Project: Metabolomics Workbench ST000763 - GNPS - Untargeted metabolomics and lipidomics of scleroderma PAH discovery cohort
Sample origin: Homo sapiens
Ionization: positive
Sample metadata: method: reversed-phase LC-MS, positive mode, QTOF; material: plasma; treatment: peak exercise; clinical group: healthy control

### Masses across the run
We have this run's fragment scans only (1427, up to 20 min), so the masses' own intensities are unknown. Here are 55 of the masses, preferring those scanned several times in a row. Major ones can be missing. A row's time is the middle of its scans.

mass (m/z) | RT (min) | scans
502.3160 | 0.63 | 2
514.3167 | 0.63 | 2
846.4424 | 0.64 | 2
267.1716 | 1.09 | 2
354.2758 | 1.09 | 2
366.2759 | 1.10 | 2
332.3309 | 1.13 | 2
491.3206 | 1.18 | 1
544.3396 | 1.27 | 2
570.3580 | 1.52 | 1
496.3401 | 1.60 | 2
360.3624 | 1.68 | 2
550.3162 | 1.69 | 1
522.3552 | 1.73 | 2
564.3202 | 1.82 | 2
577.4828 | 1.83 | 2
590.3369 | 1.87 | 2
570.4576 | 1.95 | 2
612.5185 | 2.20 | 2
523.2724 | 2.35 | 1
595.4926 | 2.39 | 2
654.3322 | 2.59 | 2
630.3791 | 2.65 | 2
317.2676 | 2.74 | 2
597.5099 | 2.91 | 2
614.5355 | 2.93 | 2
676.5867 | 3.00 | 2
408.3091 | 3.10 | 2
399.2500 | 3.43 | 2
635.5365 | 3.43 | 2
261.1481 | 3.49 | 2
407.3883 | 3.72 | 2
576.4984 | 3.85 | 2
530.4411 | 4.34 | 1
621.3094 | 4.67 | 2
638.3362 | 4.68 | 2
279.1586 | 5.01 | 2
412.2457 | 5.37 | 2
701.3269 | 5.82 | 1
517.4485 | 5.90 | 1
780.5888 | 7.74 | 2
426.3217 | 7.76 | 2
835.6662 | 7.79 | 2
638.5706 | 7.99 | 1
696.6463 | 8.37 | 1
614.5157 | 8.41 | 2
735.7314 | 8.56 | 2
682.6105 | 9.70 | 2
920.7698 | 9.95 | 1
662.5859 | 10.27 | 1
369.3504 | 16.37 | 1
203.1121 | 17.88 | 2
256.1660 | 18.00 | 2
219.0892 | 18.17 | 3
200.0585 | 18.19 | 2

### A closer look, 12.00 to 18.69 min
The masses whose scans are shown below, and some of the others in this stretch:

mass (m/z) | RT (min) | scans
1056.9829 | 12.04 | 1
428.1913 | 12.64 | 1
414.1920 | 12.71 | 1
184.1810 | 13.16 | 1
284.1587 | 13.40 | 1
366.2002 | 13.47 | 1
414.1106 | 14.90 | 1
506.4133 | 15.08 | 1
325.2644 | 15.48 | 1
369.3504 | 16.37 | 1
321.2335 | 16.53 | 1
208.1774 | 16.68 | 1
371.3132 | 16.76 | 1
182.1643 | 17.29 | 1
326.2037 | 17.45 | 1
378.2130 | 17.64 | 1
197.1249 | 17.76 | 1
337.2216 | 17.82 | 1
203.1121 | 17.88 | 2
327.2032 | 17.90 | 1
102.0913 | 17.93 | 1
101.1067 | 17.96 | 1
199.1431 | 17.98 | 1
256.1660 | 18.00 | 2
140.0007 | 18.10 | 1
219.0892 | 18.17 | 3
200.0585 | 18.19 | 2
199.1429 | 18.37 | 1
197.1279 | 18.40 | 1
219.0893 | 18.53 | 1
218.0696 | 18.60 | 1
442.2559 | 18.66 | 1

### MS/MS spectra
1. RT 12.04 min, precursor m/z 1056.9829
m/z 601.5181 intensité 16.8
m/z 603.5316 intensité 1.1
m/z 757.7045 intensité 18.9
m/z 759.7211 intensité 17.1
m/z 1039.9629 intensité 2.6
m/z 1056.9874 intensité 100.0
Tentative composition C68H130NO6+.
Annotated peaks: 1056.9874 precursor; 1039.9629 C68H127O6+ (loss of NH3); 759.7211 C50H95O4+; 757.7045 C50H93O4+; 603.5316 C39H71O4+; 601.5181 C39H69O4+

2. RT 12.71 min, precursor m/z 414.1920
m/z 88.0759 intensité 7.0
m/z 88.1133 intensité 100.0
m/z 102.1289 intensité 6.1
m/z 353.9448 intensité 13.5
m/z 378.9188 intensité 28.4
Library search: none. No confident formula. Fragments with one fitting formula: 102.1289 C6H16N+, 88.0759 C4H10NO+.

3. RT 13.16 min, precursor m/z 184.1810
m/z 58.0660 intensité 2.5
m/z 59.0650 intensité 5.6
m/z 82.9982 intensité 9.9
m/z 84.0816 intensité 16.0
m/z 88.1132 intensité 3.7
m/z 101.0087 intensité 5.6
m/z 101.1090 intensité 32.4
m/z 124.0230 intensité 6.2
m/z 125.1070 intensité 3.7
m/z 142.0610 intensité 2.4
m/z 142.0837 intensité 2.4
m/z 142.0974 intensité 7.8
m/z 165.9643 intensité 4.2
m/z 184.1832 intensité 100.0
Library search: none. No confident formula. Losses from the precursor: C3H9N to 125.1070. Fragments with one fitting formula: 125.1070 C7H13N2+, 88.1132 C5H14N+, 84.0816 C5H10N+, 58.0660 C3H8N+. Possible markers: 84.0816 (lysine or pipecolate immonium).

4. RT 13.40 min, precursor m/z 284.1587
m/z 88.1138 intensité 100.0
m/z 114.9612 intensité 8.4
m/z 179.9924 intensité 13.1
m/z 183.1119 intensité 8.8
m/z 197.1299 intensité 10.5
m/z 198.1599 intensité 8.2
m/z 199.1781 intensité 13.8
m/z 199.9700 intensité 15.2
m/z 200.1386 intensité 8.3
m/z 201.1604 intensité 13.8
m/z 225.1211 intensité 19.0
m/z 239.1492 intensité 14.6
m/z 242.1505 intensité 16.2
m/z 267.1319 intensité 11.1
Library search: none. No confident formula. Losses from the precursor: NH3 to 267.1319.

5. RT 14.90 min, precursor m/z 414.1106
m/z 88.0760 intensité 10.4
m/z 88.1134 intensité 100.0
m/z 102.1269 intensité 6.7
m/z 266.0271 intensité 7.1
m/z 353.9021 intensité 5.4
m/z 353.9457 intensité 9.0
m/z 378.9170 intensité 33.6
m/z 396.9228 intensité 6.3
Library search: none. No confident formula. Fragments with one fitting formula: 102.1269 C6H16N+, 88.0760 C4H10NO+.

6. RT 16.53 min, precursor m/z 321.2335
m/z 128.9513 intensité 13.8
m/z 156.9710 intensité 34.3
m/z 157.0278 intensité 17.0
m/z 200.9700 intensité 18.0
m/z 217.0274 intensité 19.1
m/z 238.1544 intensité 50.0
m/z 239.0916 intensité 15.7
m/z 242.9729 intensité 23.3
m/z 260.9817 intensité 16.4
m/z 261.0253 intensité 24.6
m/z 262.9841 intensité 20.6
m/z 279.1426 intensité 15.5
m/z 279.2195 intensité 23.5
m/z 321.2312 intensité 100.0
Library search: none. No confident formula.

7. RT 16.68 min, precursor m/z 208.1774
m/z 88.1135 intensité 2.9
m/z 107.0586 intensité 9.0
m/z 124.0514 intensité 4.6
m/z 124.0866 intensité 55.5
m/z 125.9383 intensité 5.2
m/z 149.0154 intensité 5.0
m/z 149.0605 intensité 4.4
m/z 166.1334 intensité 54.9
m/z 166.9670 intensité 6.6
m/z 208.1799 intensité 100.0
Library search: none. No confident formula.

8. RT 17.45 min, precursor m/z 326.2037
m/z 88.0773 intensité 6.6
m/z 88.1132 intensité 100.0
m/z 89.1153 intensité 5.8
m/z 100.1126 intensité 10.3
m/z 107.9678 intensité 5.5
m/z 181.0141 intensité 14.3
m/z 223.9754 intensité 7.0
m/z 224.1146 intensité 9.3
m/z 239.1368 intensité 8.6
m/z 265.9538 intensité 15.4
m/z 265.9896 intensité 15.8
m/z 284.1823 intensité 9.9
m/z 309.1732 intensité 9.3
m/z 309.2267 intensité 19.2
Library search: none. No confident formula. Fragments with one fitting formula: 100.1126 C6H14N+, 88.1132 C5H14N+.

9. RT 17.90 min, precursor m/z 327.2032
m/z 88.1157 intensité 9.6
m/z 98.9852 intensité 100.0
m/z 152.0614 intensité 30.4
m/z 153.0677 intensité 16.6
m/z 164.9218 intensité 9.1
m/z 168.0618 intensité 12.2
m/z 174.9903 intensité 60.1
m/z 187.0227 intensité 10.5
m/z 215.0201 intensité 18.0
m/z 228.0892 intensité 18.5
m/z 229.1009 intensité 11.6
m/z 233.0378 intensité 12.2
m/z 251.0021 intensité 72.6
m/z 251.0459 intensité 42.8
Tentative composition C14H31O8+. The call may need more than this one scan.

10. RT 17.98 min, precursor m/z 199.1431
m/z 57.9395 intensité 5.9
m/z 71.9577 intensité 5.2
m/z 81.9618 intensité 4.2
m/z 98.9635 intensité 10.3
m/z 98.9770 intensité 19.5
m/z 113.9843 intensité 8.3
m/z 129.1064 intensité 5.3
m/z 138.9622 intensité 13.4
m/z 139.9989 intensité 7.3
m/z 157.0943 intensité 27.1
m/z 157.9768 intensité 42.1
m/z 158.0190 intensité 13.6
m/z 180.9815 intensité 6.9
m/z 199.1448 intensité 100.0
Tentative composition C10H19N2O2+. A better scan would help confirm this.

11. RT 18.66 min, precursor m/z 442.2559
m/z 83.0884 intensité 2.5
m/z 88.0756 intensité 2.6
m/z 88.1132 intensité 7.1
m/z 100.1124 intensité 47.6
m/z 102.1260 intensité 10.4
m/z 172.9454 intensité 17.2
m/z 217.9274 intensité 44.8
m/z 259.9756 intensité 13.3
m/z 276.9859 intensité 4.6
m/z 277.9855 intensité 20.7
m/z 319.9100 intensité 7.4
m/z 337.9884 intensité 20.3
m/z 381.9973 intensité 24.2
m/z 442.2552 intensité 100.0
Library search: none. No confident formula. Fragments with one fitting formula: 100.1124 C6H14N+, 88.1132 C5H14N+, 88.0756 C4H10NO+.

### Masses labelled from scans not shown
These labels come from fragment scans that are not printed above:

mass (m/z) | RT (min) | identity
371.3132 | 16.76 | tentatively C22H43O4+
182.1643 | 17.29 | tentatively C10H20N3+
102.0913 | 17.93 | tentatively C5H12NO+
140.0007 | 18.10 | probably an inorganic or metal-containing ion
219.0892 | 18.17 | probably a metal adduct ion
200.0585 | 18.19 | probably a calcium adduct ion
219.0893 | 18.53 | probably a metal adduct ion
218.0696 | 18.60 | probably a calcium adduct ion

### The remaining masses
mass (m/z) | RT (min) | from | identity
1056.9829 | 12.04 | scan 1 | tentatively C68H130NO6+
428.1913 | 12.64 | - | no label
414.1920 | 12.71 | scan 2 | no label
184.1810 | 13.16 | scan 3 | no label
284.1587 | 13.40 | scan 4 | no label
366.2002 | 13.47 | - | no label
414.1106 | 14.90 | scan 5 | no label
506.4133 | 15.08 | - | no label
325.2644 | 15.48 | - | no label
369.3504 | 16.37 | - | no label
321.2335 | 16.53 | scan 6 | no label
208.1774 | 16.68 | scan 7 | no label
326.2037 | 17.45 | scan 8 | no label
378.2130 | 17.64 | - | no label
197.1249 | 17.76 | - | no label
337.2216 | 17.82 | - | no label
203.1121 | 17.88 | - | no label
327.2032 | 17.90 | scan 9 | tentatively C14H31O8+
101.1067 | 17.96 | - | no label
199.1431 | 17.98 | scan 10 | tentatively C10H19N2O2+
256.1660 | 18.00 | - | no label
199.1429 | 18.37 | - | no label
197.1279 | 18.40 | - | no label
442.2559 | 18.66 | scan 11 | no label